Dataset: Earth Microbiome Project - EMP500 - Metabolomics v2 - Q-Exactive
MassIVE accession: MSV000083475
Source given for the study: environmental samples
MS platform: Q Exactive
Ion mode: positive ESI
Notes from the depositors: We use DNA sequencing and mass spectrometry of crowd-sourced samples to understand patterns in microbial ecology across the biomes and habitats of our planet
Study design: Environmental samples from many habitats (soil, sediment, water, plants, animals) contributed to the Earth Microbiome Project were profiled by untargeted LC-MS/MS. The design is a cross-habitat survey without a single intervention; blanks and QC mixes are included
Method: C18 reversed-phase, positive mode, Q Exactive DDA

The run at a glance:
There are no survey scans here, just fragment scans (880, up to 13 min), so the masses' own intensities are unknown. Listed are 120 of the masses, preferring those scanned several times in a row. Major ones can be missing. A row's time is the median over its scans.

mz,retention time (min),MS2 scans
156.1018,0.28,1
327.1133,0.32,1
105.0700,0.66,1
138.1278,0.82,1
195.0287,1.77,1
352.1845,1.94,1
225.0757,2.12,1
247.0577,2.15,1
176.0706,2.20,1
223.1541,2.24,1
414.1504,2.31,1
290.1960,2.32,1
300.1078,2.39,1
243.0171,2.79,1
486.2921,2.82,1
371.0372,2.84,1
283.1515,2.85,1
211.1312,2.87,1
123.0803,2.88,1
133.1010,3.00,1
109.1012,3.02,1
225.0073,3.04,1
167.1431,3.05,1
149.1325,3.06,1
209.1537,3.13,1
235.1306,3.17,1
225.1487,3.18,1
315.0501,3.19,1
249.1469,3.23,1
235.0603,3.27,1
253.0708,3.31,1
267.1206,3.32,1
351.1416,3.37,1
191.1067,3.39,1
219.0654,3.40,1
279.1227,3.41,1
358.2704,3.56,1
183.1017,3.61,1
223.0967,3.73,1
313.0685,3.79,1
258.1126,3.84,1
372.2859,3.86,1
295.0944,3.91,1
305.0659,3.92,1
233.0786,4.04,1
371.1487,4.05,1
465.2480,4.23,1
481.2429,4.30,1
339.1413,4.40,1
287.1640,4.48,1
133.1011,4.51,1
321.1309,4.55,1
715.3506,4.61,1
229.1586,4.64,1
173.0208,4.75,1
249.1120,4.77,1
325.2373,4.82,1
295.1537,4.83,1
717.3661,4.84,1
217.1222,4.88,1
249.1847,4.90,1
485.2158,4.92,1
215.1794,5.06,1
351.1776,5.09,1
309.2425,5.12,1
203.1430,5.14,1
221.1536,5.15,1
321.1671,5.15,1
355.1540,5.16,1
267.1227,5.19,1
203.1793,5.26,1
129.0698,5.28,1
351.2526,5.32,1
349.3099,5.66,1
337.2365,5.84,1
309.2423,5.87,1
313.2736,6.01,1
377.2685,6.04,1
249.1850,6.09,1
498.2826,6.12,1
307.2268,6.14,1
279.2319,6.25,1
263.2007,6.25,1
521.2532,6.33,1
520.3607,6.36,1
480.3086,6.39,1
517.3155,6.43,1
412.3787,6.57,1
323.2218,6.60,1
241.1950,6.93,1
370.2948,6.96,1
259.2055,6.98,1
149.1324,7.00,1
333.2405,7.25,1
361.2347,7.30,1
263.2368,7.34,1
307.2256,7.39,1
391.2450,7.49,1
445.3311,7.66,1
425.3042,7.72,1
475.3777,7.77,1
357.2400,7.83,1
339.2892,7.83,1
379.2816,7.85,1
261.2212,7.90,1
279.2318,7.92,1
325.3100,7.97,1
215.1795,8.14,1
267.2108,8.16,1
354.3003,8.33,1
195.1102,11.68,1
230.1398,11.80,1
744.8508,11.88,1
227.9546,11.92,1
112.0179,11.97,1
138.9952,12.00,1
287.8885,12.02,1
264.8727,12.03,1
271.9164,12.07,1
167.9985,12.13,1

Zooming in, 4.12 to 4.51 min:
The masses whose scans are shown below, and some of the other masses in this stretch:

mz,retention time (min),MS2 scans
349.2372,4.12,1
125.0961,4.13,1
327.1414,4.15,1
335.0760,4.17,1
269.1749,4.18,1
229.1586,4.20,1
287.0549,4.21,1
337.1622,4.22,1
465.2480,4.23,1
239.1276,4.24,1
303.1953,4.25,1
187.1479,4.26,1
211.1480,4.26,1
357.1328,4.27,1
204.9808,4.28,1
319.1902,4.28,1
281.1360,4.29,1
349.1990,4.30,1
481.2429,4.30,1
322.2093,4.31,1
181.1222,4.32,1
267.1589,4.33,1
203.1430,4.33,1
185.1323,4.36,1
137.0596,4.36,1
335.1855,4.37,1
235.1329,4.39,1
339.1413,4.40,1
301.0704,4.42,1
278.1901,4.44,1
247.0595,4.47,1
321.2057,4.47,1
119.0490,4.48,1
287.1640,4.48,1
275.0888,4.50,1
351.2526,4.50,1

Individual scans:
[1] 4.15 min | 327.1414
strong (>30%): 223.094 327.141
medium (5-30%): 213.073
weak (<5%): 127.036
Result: Ion C14H24NaO7+, likely [M+Na]+ of C14H24O7; structure open. (p = 0.97).
Fragment ions: 327.141 C14H24NaO7+ (precursor) | 223.094 C10H16NaO4+ | 213.073 C8H14NaO5+ | 127.036 C4H8NaO3+
Ranked candidates for C14H24O7 [M+Na]+: 23% CCOC(=O)CC(C)OC(=O)CC(C)OC(=O)CC(C)O | 3% 6-[4-(4-hydroxybutanoyloxy)butanoyloxy]hexanoic acid, O=C(O)CCCCCOC(=O)CCCOC(=O)CCCO | 74% not listed

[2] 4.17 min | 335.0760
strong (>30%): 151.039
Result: Ion C16H15O8+, likely [M+H]+ of C16H14O8; structure open. (p = 0.80).
Fragment ions: 151.039 C8H7O3+
Ranked candidates for C16H14O8 [M+H]+: 11% COc1cc(C(=O)OOC(=O)c2ccc(O)c(OC)c2)ccc1O | 89% not listed

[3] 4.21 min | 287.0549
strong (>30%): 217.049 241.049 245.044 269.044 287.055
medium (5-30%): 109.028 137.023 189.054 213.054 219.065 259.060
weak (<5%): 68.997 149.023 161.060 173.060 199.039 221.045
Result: Composition C15H11O6+; not identified further. (p = 1.00).
Fragment ions: 287.055 C15H11O6+ (precursor) | 269.044 C15H9O5+ | 259.060 C14H11O5+ | 245.044 C13H9O5+ | 241.049 C14H9O4+ | 221.045 C11H9O5+ | 217.049 C12H9O4+ | 213.054 C13H9O3+ | 199.039 C12H7O3+ | 189.054 C11H9O3+ | 173.060 C11H9O2+ | 149.023 C8H5O3+ | 137.023 C7H5O3+ | 109.028 C6H5O2+ | 68.997 C3HO2+

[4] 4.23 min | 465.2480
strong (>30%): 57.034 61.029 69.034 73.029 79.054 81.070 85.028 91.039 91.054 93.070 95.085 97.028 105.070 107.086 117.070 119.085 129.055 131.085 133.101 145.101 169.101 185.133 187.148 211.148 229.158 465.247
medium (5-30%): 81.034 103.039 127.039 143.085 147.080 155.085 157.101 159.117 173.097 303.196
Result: Composition C25H37O8+; not identified further. (p = 1.00).
Fragment ions: 465.247 C25H37O8+ (precursor) | 303.196 C19H27O3+ | 229.158 C16H21O+ | 211.148 C16H19+ | 187.148 C14H19+ | 185.133 C14H17+ | 173.097 C12H13O+ | 169.101 C13H13+ | 159.117 C12H15+ | 157.101 C12H13+ | 155.085 C12H11+ | 147.080 C10H11O+ | 145.101 C11H13+ | 143.085 C11H11+ | 133.101 C10H13+ | 131.085 C10H11+ | 129.055 C6H9O3+ | 127.039 C6H7O3+ | 119.085 C9H11+ | 117.070 C9H9+ | 107.086 C8H11+ | 105.070 C8H9+ | 103.039 C4H7O3+ | 97.028 C5H5O2+ | 95.085 C7H11+ | 93.070 C7H9+ | 91.054 C7H7+ | 91.039 C3H7O3+ | 85.028 C4H5O2+ | 81.070 C6H9+ | 81.034 C5H5O+ | 79.054 C6H7+ | 73.029 C3H5O2+ | 69.034 C4H5O+ | 61.029 C2H5O2+ | 57.034 C3H5O+

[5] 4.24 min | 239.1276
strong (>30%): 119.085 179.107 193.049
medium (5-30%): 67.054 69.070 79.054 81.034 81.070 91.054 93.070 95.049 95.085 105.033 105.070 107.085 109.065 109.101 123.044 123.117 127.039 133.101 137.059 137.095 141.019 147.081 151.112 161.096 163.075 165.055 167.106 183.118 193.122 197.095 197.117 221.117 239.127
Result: Composition C13H19O4+; not identified further. (p = 0.98).
Fragment ions: 239.127 C13H19O4+ (precursor) | 221.117 C13H17O3+ | 197.117 C11H17O3+ | 193.122 C12H17O2+ | 179.107 C11H15O2+ | 167.106 C10H15O2+ | 165.055 C9H9O3+ | 163.075 C10H11O2+ | 161.096 C11H13O+ | 151.112 C10H15O+ | 147.081 C10H11O+ | 141.019 C6H5O4+ | 137.095 C9H13O+ | 137.059 C8H9O2+ | 133.101 C10H13+ | 127.039 C6H7O3+ | 123.117 C9H15+ | 123.044 C7H7O2+ | 119.085 C9H11+ | 109.101 C8H13+ | 109.065 C7H9O+ | 107.085 C8H11+ | 105.070 C8H9+ | 105.033 C7H5O+ | 95.085 C7H11+ | 95.049 C6H7O+ | 93.070 C7H9+ | 91.054 C7H7+ | 81.070 C6H9+ | 81.034 C5H5O+ | 79.054 C6H7+ | 69.070 C5H9+ | 67.054 C5H7+

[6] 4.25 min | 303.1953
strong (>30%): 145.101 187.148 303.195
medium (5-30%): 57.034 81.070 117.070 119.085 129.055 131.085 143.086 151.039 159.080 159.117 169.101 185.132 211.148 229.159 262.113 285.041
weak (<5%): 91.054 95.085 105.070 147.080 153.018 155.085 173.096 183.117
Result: Composition C19H27O3+; not identified further. (p = 0.99).
Fragment ions: 303.195 C19H27O3+ (precursor) | 229.159 C16H21O+ | 211.148 C16H19+ | 187.148 C14H19+ | 185.132 C14H17+ | 183.117 C14H15+ | 173.096 C12H13O+ | 169.101 C13H13+ | 159.117 C12H15+ | 159.080 C11H11O+ | 155.085 C12H11+ | 151.039 C8H7O3+ | 147.080 C10H11O+ | 145.101 C11H13+ | 143.086 C11H11+ | 131.085 C10H11+ | 129.055 C6H9O3+ | 119.085 C9H11+ | 117.070 C9H9+ | 105.070 C8H9+ | 95.085 C7H11+ | 91.054 C7H7+ | 81.070 C6H9+ | 57.034 C3H5O+

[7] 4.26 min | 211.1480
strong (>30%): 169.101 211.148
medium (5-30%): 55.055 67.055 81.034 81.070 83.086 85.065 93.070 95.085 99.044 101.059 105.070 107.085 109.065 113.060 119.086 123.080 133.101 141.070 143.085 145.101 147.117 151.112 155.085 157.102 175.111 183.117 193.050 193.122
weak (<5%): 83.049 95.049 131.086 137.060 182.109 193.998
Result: Ion formula probably C16H19+. (p = 0.80).
Fragment ions: 211.148 C16H19+ (precursor) | 183.117 C14H15+ | 182.109 C14H14+• | 169.101 C13H13+ | 157.102 C12H13+ | 155.085 C12H11+ | 147.117 C11H15+ | 145.101 C11H13+ | 143.085 C11H11+ | 141.070 C11H9+ | 133.101 C10H13+ | 131.086 C10H11+ | 119.086 C9H11+ | 107.085 C8H11+ | 105.070 C8H9+ | 95.085 C7H11+ | 93.070 C7H9+ | 83.086 C6H11+ | 81.070 C6H9+ | 67.055 C5H7+ | 55.055 C4H7+

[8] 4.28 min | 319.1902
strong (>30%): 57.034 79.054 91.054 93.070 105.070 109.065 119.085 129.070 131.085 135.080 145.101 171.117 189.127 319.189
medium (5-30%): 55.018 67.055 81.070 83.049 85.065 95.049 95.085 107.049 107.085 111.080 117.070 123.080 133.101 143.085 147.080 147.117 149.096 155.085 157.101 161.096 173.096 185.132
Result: Composition C19H27O4+; not identified further. (p = 1.00).
Fragment ions: 319.189 C19H27O4+ (precursor) | 189.127 C13H17O+ | 185.132 C14H17+ | 173.096 C12H13O+ | 171.117 C13H15+ | 161.096 C11H13O+ | 157.101 C12H13+ | 155.085 C12H11+ | 149.096 C10H13O+ | 147.117 C11H15+ | 147.080 C10H11O+ | 145.101 C11H13+ | 143.085 C11H11+ | 135.080 C9H11O+ | 133.101 C10H13+ | 131.085 C10H11+ | 129.070 C10H9+ | 123.080 C8H11O+ | 119.085 C9H11+ | 117.070 C9H9+ | 111.080 C7H11O+ | 109.065 C7H9O+ | 107.085 C8H11+ | 107.049 C7H7O+ | 105.070 C8H9+ | 95.085 C7H11+ | 95.049 C6H7O+ | 93.070 C7H9+ | 91.054 C7H7+ | 85.065 C5H9O+ | 83.049 C5H7O+ | 81.070 C6H9+ | 79.054 C6H7+ | 67.055 C5H7+ | 57.034 C3H5O+ | 55.018 C3H3O+

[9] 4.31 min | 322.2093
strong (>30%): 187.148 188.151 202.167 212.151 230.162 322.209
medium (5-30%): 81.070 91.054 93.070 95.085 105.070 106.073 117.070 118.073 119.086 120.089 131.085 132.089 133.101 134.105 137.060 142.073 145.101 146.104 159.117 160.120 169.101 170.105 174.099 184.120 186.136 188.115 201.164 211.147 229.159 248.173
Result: Composition C19H29O4+; not identified further. What was isolated is the M+1 isotope of that ion.

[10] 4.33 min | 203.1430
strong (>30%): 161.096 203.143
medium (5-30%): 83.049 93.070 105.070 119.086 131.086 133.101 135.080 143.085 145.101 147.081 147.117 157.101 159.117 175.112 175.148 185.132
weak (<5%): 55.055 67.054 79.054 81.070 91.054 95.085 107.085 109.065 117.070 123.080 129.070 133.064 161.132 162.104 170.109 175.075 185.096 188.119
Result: Composition C14H19O+; not identified further. (p = 1.00).
Fragment ions: 203.143 C14H19O+ (precursor) | 185.132 C14H17+ | 175.148 C13H19+ | 175.112 C12H15O+ | 161.132 C12H17+ | 161.096 C11H13O+ | 159.117 C12H15+ | 157.101 C12H13+ | 147.117 C11H15+ | 147.081 C10H11O+ | 145.101 C11H13+ | 143.085 C11H11+ | 135.080 C9H11O+ | 133.101 C10H13+ | 133.064 C9H9O+ | 131.086 C10H11+ | 129.070 C10H9+ | 123.080 C8H11O+ | 119.086 C9H11+ | 117.070 C9H9+ | 109.065 C7H9O+ | 107.085 C8H11+ | 105.070 C8H9+ | 95.085 C7H11+ | 93.070 C7H9+ | 91.054 C7H7+ | 83.049 C5H7O+ | 81.070 C6H9+ | 79.054 C6H7+ | 67.054 C5H7+ | 55.055 C4H7+

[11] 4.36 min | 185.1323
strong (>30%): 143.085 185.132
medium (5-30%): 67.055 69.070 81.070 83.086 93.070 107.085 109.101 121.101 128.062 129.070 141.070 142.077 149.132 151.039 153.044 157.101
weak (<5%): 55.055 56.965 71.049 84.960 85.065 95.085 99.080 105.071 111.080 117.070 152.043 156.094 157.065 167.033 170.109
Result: Composition C14H17+; not identified further. (p = 0.98).
Fragment ions: 185.132 C14H17+ (precursor) | 170.109 C13H14+• | 157.101 C12H13+ | 143.085 C11H11+ | 142.077 C11H10+• | 141.070 C11H9+ | 129.070 C10H9+ | 128.062 C10H8+• | 117.070 C9H9+ | 109.101 C8H13+ | 107.085 C8H11+ | 105.071 C8H9+ | 95.085 C7H11+ | 93.070 C7H9+ | 83.086 C6H11+ | 81.070 C6H9+ | 69.070 C5H9+ | 67.055 C5H7+ | 55.055 C4H7+

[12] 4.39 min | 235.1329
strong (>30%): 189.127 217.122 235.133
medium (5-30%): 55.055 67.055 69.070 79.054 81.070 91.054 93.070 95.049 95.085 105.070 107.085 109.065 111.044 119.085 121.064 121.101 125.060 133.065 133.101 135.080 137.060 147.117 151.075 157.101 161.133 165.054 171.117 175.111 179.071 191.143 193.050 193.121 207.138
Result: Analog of Alloalantolactone (C=C1C(=O)OC2CC3(C)CCCC(C)=C3CC12); mass difference +1.9793, +O -CH2. Likely C14H18O3, observed as [M+H]+. Treat the relationship as a lead only.
Fragment ions: 235.133 C14H19O3+ (precursor) | 217.122 C14H17O2+ | 207.138 C13H19O2+ | 189.127 C13H17O+ | 179.071 C10H11O3+ | 165.054 C9H9O3+ | 161.133 C12H17+ | 157.101 C12H13+ | 151.075 C9H11O2+ | 147.117 C11H15+ | 137.060 C8H9O2+ | 135.080 C9H11O+ | 133.101 C10H13+ | 133.065 C9H9O+ | 125.060 C7H9O2+ | 121.064 C8H9O+ | 119.085 C9H11+ | 109.065 C7H9O+ | 107.085 C8H11+ | 105.070 C8H9+ | 95.085 C7H11+ | 95.049 C6H7O+ | 93.070 C7H9+ | 91.054 C7H7+ | 81.070 C6H9+ | 79.054 C6H7+ | 69.070 C5H9+ | 67.055 C5H7+ | 55.055 C4H7+

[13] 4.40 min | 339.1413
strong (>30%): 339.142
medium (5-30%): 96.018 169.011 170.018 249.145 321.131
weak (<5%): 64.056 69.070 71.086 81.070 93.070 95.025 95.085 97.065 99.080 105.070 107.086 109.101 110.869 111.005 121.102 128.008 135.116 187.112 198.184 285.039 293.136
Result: Ion C15H24NaO7+, likely [M+Na]+ of C15H24O7; structure open. (p = 0.97).
Fragment ions: 339.142 C15H24NaO7+ (precursor) | 321.131 C15H22NaO6+ | 293.136 C14H22NaO5+ | 249.145 C13H22NaO3+ | 187.112 C13H15O+ | 169.011 C5H6NaO5+ | 111.005 C3H4NaO3+ | 109.101 C8H13+ | 107.086 C8H11+ | 105.070 C8H9+ | 99.080 C6H11O+ | 97.065 C6H9O+ | 95.085 C7H11+ | 93.070 C7H9+ | 81.070 C6H9+ | 71.086 C5H11+ | 69.070 C5H9+
Ranked candidates for C15H24O7 [M+Na]+: 38% CCCCCCC=CC(C(=O)O)C(O)(CC(=O)O)C(=O)OC | 3% CCCCCCC=CC(C(=O)O)C(O)(CC(=O)OC)C(=O)O (in silico) | 59% not listed

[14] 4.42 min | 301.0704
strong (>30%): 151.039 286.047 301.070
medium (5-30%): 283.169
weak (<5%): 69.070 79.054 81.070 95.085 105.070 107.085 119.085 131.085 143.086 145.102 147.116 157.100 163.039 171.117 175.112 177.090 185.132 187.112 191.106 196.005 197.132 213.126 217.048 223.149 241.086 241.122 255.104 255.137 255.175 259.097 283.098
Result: Composition C16H13O6+; not identified further. (p = 0.99).
Fragment ions: 301.070 C16H13O6+ (precursor) | 286.047 C15H10O6+• | 163.039 C9H7O3+ | 151.039 C8H7O3+ | 105.070 C8H9+ | 79.054 C6H7+

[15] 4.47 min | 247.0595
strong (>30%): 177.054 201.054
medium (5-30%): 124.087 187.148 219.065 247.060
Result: Composition C13H11O5+; not identified further. (p = 0.98).
Fragment ions: 247.060 C13H11O5+ (precursor) | 219.065 C12H11O4+ | 201.054 C12H9O3+ | 177.054 C10H9O3+

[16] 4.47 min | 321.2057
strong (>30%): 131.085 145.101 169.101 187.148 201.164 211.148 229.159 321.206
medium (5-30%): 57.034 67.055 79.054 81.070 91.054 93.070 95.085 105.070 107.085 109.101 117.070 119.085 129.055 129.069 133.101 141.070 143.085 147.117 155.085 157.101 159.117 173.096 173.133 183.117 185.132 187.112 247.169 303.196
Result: Ion C19H29O4+, likely [M+H]+ of C19H28O4; structure open. (p = 0.80).
Fragment ions: 321.206 C19H29O4+ (precursor) | 303.196 C19H27O3+ | 247.169 C16H23O2+ | 229.159 C16H21O+ | 211.148 C16H19+ | 201.164 C15H21+ | 187.148 C14H19+ | 187.112 C13H15O+ | 185.132 C14H17+ | 173.133 C13H17+ | 173.096 C12H13O+ | 169.101 C13H13+ | 159.117 C12H15+ | 157.101 C12H13+ | 155.085 C12H11+ | 147.117 C11H15+ | 145.101 C11H13+ | 143.085 C11H11+ | 141.070 C11H9+ | 133.101 C10H13+ | 131.085 C10H11+ | 129.069 C10H9+ | 129.055 C6H9O3+ | 119.085 C9H11+ | 117.070 C9H9+ | 109.101 C8H13+ | 107.085 C8H11+ | 105.070 C8H9+ | 95.085 C7H11+ | 93.070 C7H9+ | 91.054 C7H7+ | 81.070 C6H9+ | 79.054 C6H7+ | 67.055 C5H7+ | 57.034 C3H5O+

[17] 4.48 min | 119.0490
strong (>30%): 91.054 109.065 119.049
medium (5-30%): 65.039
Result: Composition C8H7O+; not identified further. (p = 1.00).
Fragment ions: 119.049 C8H7O+ (precursor) | 91.054 C7H7+ | 65.039 C5H5+

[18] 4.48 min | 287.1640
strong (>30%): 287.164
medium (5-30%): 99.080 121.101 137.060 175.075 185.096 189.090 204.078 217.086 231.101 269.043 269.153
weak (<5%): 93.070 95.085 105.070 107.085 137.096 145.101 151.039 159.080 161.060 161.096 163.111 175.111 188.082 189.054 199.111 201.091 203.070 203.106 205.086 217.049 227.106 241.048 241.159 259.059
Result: Composition C18H23O3+; not identified further. (p = 0.99).
Fragment ions: 287.164 C18H23O3+ (precursor) | 269.153 C18H21O2+ | 241.159 C17H21O+ | 231.101 C14H15O3+ | 227.106 C15H15O2+ | 217.086 C13H13O3+ | 205.086 C12H13O3+ | 204.078 C12H12O3+• | 203.106 C13H15O2+ | 203.070 C12H11O3+ | 201.091 C13H13O2+ | 199.111 C14H15O+ | 189.090 C12H13O2+ | 189.054 C11H9O3+ | 188.082 C12H12O2+• | 185.096 C13H13O+ | 175.111 C12H15O+ | 175.075 C11H11O2+ | 163.111 C11H15O+ | 161.096 C11H13O+ | 161.060 C10H9O2+ | 159.080 C11H11O+ | 151.039 C8H7O3+ | 145.101 C11H13+ | 137.096 C9H13O+ | 137.060 C8H9O2+ | 107.085 C8H11+ | 105.070 C8H9+ | 99.080 C6H11O+ | 95.085 C7H11+ | 93.070 C7H9+

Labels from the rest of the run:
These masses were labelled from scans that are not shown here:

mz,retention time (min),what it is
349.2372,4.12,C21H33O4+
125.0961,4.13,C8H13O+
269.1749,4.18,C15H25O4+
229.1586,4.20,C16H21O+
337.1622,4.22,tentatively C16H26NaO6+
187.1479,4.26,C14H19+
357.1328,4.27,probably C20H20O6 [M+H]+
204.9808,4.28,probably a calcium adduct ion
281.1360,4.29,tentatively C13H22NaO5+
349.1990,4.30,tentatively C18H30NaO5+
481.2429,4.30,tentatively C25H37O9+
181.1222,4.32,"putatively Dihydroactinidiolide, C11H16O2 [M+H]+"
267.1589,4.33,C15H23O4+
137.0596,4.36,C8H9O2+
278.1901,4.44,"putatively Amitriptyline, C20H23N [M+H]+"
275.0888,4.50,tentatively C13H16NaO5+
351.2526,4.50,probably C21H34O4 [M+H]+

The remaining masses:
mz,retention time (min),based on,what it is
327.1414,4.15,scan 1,probably C14H24O7 [M+Na]+
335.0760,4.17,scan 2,probably C16H14O8 [M+H]+
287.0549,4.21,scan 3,C15H11O6+
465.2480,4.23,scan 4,C25H37O8+
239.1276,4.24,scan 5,C13H19O4+
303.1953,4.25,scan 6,C19H27O3+
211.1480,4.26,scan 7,tentatively C16H19+
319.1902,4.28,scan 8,C19H27O4+
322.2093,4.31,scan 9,perhaps an isotope peak of C19H29O4+
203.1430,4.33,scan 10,C14H19O+
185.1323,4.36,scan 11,C14H17+
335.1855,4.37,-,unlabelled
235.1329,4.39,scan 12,probably C14H18O3 [M+H]+
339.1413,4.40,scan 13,probably C15H24O7 [M+Na]+
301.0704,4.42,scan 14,C16H13O6+
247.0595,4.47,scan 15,C13H11O5+
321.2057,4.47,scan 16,probably C19H28O4 [M+H]+
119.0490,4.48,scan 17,C8H7O+
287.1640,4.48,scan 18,C18H23O3+